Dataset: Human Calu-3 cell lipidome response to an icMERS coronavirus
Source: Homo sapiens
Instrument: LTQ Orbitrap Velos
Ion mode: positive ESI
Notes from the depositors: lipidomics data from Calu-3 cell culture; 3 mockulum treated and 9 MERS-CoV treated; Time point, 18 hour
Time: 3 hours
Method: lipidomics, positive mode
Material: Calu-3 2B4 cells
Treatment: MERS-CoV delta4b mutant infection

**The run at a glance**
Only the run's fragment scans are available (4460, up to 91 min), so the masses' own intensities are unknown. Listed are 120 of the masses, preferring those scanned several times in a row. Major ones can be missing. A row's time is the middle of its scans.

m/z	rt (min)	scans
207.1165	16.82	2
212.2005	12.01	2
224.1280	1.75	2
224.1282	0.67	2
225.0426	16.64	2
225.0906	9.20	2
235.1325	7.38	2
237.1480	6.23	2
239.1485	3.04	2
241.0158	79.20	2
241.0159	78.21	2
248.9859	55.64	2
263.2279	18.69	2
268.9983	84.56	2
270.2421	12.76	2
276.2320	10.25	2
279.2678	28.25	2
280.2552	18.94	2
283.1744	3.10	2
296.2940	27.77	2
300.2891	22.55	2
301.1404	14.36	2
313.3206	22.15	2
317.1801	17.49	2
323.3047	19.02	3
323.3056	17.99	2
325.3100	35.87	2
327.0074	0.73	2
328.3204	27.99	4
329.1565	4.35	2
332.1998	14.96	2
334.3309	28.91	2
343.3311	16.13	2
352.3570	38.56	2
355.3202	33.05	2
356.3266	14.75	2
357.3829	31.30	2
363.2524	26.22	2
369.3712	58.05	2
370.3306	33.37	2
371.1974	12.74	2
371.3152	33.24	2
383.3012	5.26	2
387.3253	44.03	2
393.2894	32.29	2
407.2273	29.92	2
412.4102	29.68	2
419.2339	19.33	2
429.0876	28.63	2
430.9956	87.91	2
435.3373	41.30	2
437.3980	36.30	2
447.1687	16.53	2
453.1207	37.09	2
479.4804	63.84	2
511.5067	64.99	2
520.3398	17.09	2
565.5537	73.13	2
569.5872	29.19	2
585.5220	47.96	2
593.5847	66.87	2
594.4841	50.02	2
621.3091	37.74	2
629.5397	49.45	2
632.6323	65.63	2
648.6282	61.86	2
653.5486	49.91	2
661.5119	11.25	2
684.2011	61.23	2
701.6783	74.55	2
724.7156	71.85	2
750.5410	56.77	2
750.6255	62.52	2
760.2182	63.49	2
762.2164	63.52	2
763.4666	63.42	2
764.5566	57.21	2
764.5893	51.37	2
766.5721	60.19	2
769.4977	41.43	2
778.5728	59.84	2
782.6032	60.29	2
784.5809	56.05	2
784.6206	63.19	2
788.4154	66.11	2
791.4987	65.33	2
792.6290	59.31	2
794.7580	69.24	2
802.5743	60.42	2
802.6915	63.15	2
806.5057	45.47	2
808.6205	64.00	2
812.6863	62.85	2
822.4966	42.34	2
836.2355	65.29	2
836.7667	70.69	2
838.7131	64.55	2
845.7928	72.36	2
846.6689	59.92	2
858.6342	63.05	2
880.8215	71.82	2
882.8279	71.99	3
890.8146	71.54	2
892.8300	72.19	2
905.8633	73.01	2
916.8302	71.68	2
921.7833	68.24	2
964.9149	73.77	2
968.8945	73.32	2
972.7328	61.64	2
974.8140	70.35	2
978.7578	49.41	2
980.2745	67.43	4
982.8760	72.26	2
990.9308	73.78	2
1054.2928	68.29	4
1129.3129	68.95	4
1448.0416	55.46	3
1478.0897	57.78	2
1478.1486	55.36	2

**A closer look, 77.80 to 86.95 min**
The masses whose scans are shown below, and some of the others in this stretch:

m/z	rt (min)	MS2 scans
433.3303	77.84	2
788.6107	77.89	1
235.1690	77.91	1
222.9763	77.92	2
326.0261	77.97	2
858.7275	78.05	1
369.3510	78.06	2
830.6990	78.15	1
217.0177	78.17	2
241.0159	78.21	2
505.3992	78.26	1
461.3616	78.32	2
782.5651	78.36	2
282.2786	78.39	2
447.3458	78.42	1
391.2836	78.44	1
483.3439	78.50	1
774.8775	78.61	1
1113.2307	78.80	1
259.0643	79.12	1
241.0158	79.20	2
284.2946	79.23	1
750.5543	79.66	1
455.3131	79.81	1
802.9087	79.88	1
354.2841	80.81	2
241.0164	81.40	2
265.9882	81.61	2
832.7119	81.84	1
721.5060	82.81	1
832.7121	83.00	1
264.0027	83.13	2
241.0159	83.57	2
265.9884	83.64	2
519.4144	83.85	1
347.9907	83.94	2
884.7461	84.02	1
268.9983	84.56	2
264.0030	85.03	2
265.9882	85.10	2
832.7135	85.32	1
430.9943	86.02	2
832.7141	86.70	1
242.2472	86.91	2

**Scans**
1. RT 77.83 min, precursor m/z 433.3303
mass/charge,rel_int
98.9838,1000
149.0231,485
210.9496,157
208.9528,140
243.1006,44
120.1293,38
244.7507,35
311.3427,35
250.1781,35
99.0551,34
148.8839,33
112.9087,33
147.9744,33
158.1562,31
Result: Tentative composition C27H45O4+. This scan alone may not settle the call. Much of the strong signal is not assigned to this ion.

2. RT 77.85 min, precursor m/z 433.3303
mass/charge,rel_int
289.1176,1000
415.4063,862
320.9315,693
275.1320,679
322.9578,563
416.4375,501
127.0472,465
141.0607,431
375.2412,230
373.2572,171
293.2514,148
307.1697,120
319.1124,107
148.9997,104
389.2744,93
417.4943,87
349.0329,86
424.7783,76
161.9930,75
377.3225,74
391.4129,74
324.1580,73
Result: Tentative composition C27H45O4+. This scan alone may not settle the call. Much of the strong signal is not assigned to this ion.

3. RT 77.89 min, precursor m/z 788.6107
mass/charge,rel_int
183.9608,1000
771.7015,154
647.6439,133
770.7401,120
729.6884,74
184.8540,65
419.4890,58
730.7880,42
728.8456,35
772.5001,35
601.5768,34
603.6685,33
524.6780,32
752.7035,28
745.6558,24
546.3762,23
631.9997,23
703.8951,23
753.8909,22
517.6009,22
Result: Tentative composition C44H87NO8P+. This scan alone may not settle the call. Much of the strong signal is not assigned to this ion.

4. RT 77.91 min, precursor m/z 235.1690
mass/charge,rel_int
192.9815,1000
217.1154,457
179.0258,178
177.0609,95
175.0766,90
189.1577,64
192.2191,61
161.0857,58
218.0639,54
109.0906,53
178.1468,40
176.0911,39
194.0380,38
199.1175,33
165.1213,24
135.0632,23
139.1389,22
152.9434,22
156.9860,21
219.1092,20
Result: Tentative composition C15H23O2+. This scan alone may not settle the call. Much of the strong signal is not assigned to this ion.

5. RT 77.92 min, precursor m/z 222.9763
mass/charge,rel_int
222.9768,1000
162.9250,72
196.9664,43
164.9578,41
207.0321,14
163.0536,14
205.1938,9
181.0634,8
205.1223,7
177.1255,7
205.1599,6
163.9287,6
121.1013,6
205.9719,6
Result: Likely inorganic or metal-containing ion. Confidence 0.80.

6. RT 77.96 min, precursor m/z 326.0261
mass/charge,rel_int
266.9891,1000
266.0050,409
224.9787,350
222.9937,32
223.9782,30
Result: Neutral losses: C2H4O2 to 266.0050. Candidate ion formulas, none certain: C12H12N3O4S2+ 0.39. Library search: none.

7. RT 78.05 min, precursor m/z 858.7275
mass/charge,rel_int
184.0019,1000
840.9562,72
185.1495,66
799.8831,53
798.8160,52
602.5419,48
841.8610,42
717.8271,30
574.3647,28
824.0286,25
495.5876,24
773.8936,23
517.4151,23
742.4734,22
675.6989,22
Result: Tentative composition C50H101NO7P+. Another ion of the same compound would help confirm this.

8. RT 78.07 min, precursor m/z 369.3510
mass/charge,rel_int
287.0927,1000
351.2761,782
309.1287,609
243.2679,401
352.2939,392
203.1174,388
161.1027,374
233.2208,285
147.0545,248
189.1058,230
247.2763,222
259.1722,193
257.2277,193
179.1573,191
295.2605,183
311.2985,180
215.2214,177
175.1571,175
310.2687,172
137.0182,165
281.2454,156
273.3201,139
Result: Ion formula C27H45+; adduct and structure open. This scan alone may not settle the call. Much of the strong signal is not assigned to this ion.

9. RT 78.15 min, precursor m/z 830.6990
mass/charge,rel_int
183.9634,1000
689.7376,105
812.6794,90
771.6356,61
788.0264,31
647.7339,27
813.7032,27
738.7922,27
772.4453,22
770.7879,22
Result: A weak lead: PC O-40:1, C48H96NO7P, [M+H]+. This scan alone may not settle the call. Confidence 0.65.
Peaks:
183.9634 C2H3NO7P+

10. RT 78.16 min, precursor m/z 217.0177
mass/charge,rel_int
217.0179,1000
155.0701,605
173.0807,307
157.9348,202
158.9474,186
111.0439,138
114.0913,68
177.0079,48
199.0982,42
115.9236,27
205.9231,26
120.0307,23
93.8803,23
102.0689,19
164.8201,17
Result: Fragments with one fitting formula: 111.0439 C6H7O2+. Formula: undetermined. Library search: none.

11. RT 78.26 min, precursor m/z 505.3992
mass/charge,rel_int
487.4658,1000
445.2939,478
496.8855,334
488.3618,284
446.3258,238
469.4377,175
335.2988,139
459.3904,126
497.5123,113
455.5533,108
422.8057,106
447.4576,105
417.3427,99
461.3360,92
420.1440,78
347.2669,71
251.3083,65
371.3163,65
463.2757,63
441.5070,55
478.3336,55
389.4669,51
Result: Tentative composition C30H53N2O4+. This scan alone may not settle the call.

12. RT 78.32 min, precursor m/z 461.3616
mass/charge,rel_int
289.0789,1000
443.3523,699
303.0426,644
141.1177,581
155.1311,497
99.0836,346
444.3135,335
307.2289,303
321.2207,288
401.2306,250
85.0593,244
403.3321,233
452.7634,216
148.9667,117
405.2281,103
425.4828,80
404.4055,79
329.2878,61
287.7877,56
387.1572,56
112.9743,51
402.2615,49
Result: Tentative composition C29H49O4+. Much of the strong signal is not assigned to this ion.

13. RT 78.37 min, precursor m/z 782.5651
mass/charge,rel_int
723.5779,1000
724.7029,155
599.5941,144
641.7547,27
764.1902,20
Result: Tentative composition C42H82NNaO8P+. Another ion of the same compound would help confirm this.

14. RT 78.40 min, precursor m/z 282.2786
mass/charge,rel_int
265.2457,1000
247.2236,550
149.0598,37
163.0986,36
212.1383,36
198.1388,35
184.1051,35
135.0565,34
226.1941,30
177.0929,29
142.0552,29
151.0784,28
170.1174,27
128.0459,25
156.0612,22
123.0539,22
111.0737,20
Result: Tentative composition C18H36NO+. Much of the strong signal is not assigned to this ion.

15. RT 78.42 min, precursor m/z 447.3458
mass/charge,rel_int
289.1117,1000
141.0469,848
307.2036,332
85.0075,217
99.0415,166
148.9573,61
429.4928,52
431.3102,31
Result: Tentative composition C28H47O4+. This scan alone may not settle the call. Much of the strong signal is not assigned to this ion.

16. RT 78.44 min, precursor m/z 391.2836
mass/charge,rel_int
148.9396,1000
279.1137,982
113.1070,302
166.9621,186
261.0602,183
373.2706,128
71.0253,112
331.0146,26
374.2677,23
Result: Tentative composition C24H39O4+. This scan alone may not settle the call. Much of the strong signal is not assigned to this ion.

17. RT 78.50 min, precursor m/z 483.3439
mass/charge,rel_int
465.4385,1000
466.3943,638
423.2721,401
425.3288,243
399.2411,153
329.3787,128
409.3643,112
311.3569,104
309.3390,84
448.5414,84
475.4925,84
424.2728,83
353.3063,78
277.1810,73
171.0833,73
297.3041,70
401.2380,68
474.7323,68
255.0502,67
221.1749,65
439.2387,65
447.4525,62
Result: Tentative composition C29H48NaO4+. Another ion of the same compound would help confirm this.

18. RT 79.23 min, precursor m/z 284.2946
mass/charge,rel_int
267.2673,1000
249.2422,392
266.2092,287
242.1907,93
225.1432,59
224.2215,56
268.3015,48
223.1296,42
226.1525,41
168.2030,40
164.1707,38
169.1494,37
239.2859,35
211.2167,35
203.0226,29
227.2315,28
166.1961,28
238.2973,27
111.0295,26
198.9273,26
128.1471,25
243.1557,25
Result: Ion formula C18H38NO+; adduct and structure open. Confidence 0.94.
Peaks:
267.2673 C18H35O+ loss of NH3

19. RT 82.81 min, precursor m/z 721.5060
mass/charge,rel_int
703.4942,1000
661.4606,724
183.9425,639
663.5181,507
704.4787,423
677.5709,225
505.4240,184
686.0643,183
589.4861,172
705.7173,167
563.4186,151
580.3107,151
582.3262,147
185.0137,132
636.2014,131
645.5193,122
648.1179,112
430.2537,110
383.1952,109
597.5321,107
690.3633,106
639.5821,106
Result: Neutral losses: NH3 to 704.4787, H2O to 703.4942. Formula: undetermined. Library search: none.

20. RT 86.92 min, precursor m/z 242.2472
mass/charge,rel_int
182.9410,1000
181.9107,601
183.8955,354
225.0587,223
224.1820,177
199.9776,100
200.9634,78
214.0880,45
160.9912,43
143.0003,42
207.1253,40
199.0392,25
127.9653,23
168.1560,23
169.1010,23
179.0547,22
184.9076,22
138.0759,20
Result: Tentative composition C15H32NO+. Much of the strong signal is not assigned to this ion.

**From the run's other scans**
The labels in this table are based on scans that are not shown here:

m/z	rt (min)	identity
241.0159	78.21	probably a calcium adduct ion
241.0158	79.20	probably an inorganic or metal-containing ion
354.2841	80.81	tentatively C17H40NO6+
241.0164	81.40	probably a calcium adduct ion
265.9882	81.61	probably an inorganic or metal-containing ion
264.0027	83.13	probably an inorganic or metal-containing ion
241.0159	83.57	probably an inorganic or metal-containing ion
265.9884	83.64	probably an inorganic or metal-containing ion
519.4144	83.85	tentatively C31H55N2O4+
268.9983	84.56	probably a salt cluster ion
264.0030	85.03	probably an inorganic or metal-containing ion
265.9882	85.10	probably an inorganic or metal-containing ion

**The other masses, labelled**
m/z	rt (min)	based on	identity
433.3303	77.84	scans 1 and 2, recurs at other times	tentatively C27H45O4+ (the spectrum may be mixed) (perhaps background, or a peak's tail)
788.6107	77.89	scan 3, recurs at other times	tentatively C44H87NO8P+ (the spectrum may be mixed) (perhaps background, or a peak's tail)
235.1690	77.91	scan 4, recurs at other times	tentatively C15H23O2+ (the spectrum may be mixed) (perhaps background, or a peak's tail)
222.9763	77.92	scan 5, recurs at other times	probably an inorganic or metal-containing ion (perhaps background, or a peak's tail)
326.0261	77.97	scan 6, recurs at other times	unassigned (perhaps background, or a peak's tail)
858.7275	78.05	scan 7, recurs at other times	tentatively C50H101NO7P+ (perhaps background, or a peak's tail)
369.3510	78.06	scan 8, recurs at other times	probably C27H45+ (the spectrum may be mixed) (perhaps background, or a peak's tail)
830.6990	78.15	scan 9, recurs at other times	tentatively PC O-40:1, C48H96NO7P [M+H]+ (perhaps background, or a peak's tail)
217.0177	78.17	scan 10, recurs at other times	unassigned (perhaps background, or a peak's tail)
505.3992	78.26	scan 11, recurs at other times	tentatively C30H53N2O4+ (perhaps background, or a peak's tail)
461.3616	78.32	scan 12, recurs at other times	tentatively C29H49O4+ (the spectrum may be mixed) (perhaps background, or a peak's tail)
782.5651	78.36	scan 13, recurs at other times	tentatively C42H82NNaO8P+ (perhaps background, or a peak's tail)
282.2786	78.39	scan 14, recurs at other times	tentatively C18H36NO+ (the spectrum may be mixed) (perhaps background, or a peak's tail)
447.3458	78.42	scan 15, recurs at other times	tentatively C28H47O4+ (the spectrum may be mixed) (perhaps background, or a peak's tail)
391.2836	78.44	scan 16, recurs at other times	tentatively C24H39O4+ (the spectrum may be mixed) (perhaps background, or a peak's tail)
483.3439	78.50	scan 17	tentatively C29H48NaO4+
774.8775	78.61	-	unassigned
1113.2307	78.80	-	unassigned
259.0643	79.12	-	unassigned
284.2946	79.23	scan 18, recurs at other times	C18H38NO+ (perhaps background, or a peak's tail)
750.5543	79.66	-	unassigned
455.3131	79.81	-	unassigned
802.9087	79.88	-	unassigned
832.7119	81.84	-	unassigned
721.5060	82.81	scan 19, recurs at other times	unassigned (perhaps background, or a peak's tail)
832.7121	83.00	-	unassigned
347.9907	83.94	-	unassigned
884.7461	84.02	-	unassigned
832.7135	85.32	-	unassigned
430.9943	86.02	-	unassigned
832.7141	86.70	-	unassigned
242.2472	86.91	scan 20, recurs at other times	tentatively C15H32NO+ (the spectrum may be mixed) (perhaps background, or a peak's tail)